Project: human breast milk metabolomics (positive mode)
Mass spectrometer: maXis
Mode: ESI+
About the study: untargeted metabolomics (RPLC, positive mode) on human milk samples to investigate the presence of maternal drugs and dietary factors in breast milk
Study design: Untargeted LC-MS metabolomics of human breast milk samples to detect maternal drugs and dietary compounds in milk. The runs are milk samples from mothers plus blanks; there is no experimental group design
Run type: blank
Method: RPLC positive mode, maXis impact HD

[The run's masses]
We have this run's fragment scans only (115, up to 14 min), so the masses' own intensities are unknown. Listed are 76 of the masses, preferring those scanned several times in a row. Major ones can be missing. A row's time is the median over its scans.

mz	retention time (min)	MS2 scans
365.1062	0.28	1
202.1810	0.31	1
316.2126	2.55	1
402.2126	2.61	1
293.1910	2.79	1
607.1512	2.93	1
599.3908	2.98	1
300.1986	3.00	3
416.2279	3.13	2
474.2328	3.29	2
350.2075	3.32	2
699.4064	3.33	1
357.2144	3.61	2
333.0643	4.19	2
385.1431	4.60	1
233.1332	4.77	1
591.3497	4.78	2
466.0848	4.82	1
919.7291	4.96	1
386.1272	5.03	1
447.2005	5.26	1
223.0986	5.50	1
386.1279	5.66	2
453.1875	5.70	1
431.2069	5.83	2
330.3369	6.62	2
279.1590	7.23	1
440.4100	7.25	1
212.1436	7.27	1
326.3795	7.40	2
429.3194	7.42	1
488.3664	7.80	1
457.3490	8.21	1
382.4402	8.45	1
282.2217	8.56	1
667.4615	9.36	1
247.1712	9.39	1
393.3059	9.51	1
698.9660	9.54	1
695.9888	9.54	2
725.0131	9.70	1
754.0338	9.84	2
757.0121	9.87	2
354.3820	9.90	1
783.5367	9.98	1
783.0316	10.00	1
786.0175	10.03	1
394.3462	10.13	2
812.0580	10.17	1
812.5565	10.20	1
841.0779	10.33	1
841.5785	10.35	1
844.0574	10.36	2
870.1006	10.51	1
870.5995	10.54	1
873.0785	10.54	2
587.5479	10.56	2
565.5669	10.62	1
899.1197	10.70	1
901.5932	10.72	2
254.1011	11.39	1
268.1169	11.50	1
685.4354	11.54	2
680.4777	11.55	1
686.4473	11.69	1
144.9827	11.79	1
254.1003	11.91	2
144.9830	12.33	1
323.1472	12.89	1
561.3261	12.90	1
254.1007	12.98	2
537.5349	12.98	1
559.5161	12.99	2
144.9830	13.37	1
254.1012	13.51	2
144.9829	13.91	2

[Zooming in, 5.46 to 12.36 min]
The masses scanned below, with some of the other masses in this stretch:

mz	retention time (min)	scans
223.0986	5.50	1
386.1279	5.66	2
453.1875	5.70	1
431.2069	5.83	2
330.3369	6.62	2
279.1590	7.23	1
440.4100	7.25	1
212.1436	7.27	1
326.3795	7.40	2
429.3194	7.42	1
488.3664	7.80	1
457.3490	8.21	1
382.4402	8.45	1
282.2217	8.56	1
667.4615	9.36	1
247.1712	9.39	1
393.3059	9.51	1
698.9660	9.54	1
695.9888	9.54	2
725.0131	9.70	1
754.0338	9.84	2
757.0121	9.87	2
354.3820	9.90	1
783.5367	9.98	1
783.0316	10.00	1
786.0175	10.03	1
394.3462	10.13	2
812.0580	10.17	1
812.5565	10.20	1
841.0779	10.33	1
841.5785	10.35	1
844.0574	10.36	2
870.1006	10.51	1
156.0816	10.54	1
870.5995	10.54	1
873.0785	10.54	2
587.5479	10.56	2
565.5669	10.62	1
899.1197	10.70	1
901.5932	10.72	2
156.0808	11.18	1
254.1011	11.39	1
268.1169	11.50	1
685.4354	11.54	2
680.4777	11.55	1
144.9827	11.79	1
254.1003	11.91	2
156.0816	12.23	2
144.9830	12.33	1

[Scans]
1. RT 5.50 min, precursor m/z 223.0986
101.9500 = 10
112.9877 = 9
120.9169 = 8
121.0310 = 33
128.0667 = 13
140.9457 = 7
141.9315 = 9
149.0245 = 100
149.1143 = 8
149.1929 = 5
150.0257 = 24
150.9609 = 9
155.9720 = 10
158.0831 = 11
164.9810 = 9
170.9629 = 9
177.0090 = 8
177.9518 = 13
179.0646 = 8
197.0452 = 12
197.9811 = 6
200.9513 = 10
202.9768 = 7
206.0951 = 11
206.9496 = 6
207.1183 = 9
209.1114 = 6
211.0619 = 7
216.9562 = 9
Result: Composition C12H15O4+; not identified further. This scan alone may not settle the call.
Annotated peaks: 149.0245 C8H5O3+ (loss of C4H10O) | 112.9877 C4HO4+
Ranked candidates for C12H14O4 [M+H]+: Diethyl phthalate, CCOC(=O)c1ccccc1C(=O)OCC, p=0.21 | Monobutyl phthalate, CCCCOC(=O)c1ccccc1C(=O)O, p=0.10 | none of these, p=0.69

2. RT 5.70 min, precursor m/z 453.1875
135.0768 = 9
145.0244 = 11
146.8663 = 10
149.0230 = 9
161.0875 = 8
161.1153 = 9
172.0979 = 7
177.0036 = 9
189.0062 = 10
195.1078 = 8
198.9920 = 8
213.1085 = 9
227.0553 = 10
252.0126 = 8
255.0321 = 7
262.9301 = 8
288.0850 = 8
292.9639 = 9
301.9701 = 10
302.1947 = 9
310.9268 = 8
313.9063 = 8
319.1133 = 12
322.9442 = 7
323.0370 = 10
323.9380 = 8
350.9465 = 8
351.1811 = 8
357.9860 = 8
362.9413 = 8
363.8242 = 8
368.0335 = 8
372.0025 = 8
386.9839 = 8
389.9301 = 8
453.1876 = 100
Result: Composition C24H30NaO7+; not identified further. Another ion of the same compound would help confirm this.

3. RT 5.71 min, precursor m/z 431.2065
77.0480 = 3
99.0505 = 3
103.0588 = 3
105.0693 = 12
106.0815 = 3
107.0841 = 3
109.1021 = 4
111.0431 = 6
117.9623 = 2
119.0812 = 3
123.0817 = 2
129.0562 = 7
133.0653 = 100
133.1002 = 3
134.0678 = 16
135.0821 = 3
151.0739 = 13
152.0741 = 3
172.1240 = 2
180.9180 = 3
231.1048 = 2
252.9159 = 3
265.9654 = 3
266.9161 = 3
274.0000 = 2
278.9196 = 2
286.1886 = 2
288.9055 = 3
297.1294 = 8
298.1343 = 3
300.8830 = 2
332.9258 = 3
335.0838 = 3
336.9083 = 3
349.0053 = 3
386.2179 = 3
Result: C24H31O7+; most likely C24H30O7 as [M+H]+. No structure assigned. Class: Benzene and substituted derivatives.
Annotated peaks: 297.1294 C22H17O+ | 133.0653 C9H9O+ | 129.0562 C6H9O3+ | 111.0431 C6H7O2+ | 105.0693 C8H9+

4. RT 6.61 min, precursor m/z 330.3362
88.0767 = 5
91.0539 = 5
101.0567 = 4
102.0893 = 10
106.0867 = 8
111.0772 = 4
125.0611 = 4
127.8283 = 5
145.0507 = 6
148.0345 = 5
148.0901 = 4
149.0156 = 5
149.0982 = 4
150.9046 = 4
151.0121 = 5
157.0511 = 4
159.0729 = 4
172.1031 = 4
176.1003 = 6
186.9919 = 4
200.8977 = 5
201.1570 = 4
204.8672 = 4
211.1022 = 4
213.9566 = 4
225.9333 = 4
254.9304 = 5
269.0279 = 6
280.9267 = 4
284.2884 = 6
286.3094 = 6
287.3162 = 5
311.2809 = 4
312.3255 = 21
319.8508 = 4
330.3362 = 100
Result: Best ion formula, uncertain: C20H44NO2+.

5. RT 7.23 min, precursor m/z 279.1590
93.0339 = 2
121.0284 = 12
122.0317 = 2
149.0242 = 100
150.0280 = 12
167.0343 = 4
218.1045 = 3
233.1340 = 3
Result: C16H23O4+; most likely C16H22O4 as [M+H]+. No structure assigned. Class: Benzene and substituted derivatives. This scan alone may not settle the call.
Annotated peaks: 167.0343 C8H7O4+ | 149.0242 C8H5O3+ | 121.0284 C7H5O2+
Ranked candidates for C16H22O4 [M+H]+: Diisobutyl phthalate, CC(C)COC(=O)c1ccccc1C(=O)OCC(C)C, p=0.06 | Octyl hydrogen phthalate, CCCCCCCCOC(=O)c1ccccc1C(=O)O, p=0.05 | Dibutyl phthalate, CCCCOC(=O)c1ccccc1C(=O)OCCCC, p=0.03 | none of these, p=0.86

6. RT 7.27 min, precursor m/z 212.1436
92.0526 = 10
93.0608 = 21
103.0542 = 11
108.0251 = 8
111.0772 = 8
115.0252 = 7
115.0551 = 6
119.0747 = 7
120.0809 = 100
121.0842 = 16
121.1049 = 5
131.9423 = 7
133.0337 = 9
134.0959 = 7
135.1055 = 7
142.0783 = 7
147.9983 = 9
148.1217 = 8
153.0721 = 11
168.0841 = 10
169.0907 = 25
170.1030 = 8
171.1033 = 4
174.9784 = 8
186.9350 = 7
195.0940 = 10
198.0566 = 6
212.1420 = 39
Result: C15H18N+; most likely C15H17N as [M+H]+. No structure assigned.
Annotated peaks: 212.1420 C15H18N+ (precursor) | 134.0959 C9H12N+ (loss of C6H6) | 120.0809 C8H10N+ (loss of C7H8) | 115.0551 C9H7+ (loss of C6H11N) | 103.0542 C8H7+

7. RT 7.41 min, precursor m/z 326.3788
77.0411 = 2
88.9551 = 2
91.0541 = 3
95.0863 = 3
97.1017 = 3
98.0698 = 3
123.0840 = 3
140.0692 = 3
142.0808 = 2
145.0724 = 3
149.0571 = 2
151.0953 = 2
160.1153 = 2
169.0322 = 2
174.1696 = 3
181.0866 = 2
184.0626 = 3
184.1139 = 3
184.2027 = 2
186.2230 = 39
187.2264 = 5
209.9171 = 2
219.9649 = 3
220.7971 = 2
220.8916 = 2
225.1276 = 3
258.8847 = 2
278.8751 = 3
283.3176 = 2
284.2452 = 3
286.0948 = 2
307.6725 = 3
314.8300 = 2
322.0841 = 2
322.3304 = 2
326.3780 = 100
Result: Tentatively Didecyl-dimethylammonium, CCCCCCCCCC[N+](C)(C)CCCCCCCCCC or a related isomer (C22H48N, [M]+). Class: Organonitrogen compounds.
Annotated peaks: 326.3780 C22H48N+ (precursor) | 186.2230 C12H28N+ | 97.1017 C7H13+

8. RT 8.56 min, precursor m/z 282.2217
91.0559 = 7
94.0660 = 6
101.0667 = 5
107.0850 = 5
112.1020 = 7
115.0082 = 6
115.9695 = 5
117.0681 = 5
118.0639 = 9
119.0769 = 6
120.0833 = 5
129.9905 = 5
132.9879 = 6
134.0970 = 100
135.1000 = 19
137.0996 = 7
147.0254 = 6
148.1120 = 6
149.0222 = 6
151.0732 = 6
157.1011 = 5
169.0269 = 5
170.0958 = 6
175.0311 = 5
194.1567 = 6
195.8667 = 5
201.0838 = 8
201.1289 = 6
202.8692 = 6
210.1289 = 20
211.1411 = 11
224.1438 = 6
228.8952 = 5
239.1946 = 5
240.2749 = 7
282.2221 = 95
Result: C20H28N+; most likely C20H27N as [M+H]+. No structure assigned.
Annotated peaks: 282.2221 C20H28N+ (precursor) | 224.1438 C16H18N+ (loss of C4H10) | 210.1289 C15H16N+ (loss of C5H12) | 170.0958 C12H12N+ | 157.1011 C12H13+ | 148.1120 C10H14N+ | 134.0970 C9H12N+ | 118.0639 C8H8N+ | 107.0850 C8H11+ | 94.0660 C6H8N+ | 91.0559 C7H7+

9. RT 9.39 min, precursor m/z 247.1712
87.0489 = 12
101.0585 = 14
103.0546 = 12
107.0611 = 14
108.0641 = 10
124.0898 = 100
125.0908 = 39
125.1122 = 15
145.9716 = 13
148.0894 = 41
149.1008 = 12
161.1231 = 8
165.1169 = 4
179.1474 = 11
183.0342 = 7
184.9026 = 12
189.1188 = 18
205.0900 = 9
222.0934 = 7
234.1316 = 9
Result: Best ion formula, uncertain: C16H23O2+.
Annotated peaks: 103.0546 C8H7+ | 101.0585 C5H9O2+

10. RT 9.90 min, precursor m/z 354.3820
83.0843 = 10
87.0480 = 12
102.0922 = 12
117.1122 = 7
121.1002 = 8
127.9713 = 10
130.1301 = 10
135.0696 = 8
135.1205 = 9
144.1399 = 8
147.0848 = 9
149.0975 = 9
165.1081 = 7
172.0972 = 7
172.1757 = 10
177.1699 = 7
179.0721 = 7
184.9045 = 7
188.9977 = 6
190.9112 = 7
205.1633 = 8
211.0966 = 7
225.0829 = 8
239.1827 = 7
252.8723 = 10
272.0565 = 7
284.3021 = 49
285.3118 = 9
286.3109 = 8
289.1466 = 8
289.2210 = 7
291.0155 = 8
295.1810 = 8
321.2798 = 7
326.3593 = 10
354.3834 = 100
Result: Low-mass fragments fit 144.1399 C8H18NO+, 117.1122 C4H13N4+, 83.0843 C6H11+.

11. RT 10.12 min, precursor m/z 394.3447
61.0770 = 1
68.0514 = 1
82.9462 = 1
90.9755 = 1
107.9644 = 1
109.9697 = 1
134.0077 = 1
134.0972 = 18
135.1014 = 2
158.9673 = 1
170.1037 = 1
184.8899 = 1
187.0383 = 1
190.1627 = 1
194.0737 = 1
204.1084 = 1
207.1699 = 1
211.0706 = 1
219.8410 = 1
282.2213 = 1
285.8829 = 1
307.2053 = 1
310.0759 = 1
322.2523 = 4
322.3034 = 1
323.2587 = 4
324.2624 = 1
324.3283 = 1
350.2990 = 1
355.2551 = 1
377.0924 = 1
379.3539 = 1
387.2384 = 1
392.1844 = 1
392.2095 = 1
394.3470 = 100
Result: [M+H]+ of C28H43N; best candidate, uncertain: DODPA, CC(C)(C)CC(C)(C)c1ccc(Nc2ccc(C(C)(C)CC(C)(C)C)cc2)cc1. This scan alone may not settle the call.
Annotated peaks: 394.3470 C28H44N+ (precursor) | 322.2523 C23H32N+ (loss of C5H12) | 282.2213 C20H28N+ | 134.0972 C9H12N+
Ranked candidates for C28H43N [M+H]+: DODPA, CC(C)(C)CC(C)(C)c1ccc(Nc2ccc(C(C)(C)CC(C)(C)C)cc2)cc1, p=0.65 | CCC(C)CC(C)(C)c1ccc(Nc2ccc(C(C)(C)CC(C)(C)C)cc2)cc1, p=0.05 | none of these, p=0.30

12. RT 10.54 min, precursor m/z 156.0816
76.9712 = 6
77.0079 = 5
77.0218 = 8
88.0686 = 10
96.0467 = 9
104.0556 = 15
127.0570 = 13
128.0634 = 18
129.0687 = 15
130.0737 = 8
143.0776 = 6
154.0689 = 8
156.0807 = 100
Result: Best ion formula, uncertain: C11H10N+.

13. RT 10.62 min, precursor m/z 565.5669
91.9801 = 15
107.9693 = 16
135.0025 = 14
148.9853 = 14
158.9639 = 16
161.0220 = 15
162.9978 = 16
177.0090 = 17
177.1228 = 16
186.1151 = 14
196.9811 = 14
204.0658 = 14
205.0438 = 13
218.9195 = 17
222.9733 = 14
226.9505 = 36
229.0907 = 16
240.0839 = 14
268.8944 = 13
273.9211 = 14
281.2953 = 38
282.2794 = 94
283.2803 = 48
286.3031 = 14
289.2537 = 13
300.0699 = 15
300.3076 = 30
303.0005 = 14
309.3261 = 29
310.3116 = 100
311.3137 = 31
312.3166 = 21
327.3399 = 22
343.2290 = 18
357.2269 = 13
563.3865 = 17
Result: Best ion formula, uncertain: C36H73N2O2+. This spectrum alone may not be enough to confirm it. Some main peaks are unassigned, so the spectrum may be mixed.

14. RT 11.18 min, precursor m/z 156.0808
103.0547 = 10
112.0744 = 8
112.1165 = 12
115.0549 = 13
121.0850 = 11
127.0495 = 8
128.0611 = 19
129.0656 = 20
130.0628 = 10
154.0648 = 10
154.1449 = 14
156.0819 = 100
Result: Best ion formula, uncertain: C11H10N+.

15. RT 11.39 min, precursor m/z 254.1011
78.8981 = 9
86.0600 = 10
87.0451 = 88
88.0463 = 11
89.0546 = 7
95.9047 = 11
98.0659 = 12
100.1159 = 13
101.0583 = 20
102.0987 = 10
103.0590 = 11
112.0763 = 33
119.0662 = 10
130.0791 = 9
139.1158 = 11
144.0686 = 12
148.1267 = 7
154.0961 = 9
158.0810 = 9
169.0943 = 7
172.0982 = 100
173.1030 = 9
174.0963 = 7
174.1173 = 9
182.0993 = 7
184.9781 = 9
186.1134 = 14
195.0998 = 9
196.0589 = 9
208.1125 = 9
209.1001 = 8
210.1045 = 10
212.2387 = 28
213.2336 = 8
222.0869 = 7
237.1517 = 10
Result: C10H17NNaO5+; most likely C10H17NO5 as [M+Na]+. No structure assigned. Class: Carboxylic acids and derivatives. This scan alone may not settle the call.
Annotated peaks: 195.0998 C9H16NaO3+ (loss of CHNO2) | 186.1134 C9H16NO3+ (loss of CHNaO2) | 172.0982 C8H14NO3+ (loss of C2H3NaO2) | 158.0810 C7H12NO3+ (loss of C3H5NaO2) | 112.0763 C6H10NO+ | 101.0583 C5H9O2+ | 87.0451 C4H7O2+ | 86.0600 C4H8NO+
Ranked candidates for C10H17NO5 [M+Na]+: 2-[acetyl(2-acetyloxyethyl)amino]ethyl acetate, CC(=O)OCCN(CCOC(C)=O)C(C)=O, p=0.37 | none of these, p=0.63

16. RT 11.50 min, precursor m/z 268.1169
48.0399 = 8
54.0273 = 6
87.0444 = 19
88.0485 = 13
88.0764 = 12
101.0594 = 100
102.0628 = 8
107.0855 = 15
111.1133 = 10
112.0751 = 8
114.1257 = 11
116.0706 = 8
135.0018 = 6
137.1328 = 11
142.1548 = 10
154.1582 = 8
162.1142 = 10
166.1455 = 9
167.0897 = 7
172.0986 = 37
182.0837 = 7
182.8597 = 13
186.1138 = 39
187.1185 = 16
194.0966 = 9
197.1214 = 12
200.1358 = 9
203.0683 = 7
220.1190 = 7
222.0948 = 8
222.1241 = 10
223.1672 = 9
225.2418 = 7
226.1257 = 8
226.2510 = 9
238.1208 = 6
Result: Formula candidates: C13H18NO5+ 0.32. Low-mass fragments fit 116.0706 C5H10NO2+, 88.0764 C4H10NO+, 87.0444 C4H7O2+.

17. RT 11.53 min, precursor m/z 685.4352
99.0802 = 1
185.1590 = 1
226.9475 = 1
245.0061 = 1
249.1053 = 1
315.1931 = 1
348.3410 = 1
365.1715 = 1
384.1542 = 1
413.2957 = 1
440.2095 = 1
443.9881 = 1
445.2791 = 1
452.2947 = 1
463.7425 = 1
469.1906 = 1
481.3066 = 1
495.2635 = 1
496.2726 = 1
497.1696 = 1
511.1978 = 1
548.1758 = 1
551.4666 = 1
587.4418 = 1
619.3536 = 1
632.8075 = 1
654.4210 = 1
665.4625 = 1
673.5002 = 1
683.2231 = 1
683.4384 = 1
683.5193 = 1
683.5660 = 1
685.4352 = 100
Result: Composition C42H63NaO4P+; not identified further. Another ion of the same compound would help confirm this.

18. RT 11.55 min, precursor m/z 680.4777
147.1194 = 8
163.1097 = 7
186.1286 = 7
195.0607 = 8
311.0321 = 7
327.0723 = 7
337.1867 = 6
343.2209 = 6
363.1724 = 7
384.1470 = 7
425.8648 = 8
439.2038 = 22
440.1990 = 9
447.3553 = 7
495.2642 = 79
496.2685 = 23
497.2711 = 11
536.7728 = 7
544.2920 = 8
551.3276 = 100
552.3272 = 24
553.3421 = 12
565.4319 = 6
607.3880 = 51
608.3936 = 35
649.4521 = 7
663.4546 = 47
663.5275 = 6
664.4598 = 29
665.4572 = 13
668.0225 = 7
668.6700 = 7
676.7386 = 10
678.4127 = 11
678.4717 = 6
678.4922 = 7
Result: Best ion formula, uncertain: C42H67NO4P+. This scan alone may not settle the call.
Annotated peaks: 663.4546 C42H64O4P+ (loss of NH3) | 608.3936 C37H55NO4P+ (loss of C5H12) | 607.3880 C38H56O4P+ (loss of C4H11N) | 553.3421 C34H50O4P+ | 552.3272 C33H47NO4P+ | 551.3276 C34H48O4P+ | 495.2642 C30H40O4P+ | 440.1990 C25H31NO4P+ | 439.2038 C26H32O4P+ | 186.1286 C13H16N+

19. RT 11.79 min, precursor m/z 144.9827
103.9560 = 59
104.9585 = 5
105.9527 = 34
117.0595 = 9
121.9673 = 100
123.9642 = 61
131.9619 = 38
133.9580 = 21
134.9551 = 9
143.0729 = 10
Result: Reads as inorganic or metal-containing ion.

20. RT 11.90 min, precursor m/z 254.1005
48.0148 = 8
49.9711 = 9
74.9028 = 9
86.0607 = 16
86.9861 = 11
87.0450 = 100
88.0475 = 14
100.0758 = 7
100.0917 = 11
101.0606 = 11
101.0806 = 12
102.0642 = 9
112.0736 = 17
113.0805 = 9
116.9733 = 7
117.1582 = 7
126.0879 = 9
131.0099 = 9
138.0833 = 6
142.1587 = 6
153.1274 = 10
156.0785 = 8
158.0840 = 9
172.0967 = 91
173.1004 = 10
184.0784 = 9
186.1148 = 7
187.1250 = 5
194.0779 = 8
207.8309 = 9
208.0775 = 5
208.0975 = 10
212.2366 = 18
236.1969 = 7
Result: Best ion formula, uncertain: C10H17NNaO5+.
Annotated peaks: 194.0779 C8H13NNaO3+ (loss of C2H4O2) | 186.1148 C9H16NO3+ (loss of CHNaO2) | 172.0967 C8H14NO3+ (loss of C2H3NaO2) | 126.0879 C5H13NNaO+ | 112.0736 C4H11NNaO+ | 101.0606 C5H9O2+ | 100.0758 C5H10NO+ | 87.0450 C4H7O2+ | 86.0607 C4H8NO+

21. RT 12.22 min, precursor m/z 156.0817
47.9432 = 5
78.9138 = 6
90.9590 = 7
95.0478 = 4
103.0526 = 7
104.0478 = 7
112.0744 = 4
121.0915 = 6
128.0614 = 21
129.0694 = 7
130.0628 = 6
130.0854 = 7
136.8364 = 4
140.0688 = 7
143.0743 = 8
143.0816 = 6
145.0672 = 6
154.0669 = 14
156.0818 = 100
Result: Best ion formula, uncertain: C11H10N+.

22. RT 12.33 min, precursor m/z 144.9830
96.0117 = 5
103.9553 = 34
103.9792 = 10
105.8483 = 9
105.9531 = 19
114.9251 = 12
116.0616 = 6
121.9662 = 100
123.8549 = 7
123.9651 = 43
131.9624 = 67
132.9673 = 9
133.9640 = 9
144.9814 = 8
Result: Reads as inorganic or metal-containing ion.

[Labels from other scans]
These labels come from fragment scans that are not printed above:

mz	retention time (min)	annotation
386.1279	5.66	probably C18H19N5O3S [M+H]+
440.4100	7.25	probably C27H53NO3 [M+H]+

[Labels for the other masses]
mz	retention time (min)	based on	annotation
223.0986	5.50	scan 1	probably C12H15O4+
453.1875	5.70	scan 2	probably C24H30NaO7+
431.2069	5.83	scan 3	probably C24H30O7 [M+H]+
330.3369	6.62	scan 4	tentatively C20H44NO2+
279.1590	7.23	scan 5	probably C16H22O4 [M+H]+
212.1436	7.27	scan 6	probably C15H17N [M+H]+
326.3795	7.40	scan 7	tentatively Didecyl-dimethylammonium or an isomer, C22H48N [M]+, usually a lab contaminant
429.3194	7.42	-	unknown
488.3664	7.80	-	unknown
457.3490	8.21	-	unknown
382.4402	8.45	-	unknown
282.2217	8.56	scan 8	probably C20H27N [M+H]+
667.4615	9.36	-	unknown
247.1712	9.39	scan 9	tentatively C16H23O2+
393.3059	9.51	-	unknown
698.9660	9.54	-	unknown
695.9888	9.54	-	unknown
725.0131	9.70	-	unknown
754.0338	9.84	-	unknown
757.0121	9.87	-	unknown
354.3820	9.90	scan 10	unknown
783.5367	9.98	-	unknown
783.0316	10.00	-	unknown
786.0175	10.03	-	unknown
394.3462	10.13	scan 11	tentatively DODPA, C28H43N [M+H]+, usually a lab contaminant
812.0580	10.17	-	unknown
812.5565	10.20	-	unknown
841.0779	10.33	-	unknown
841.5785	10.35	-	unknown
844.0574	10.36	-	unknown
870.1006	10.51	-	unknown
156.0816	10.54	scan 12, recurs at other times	tentatively C11H10N+ (perhaps background, or a peak's tail)
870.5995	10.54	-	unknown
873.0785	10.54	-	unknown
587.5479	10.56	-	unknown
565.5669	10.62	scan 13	tentatively C36H73N2O2+ (the spectrum may be mixed)
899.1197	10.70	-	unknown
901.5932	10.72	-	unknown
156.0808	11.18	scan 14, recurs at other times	tentatively C11H10N+ (perhaps background, or a peak's tail)
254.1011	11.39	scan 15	probably C10H17NO5 [M+Na]+
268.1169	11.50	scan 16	unknown
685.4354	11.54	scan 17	probably C42H63NaO4P+
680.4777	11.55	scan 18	tentatively C42H67NO4P+
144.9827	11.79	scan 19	probably an inorganic or metal-containing ion
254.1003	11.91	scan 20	tentatively C10H17NNaO5+
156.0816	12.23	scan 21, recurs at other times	tentatively C11H10N+ (perhaps background, or a peak's tail)
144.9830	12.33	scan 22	probably an inorganic or metal-containing ion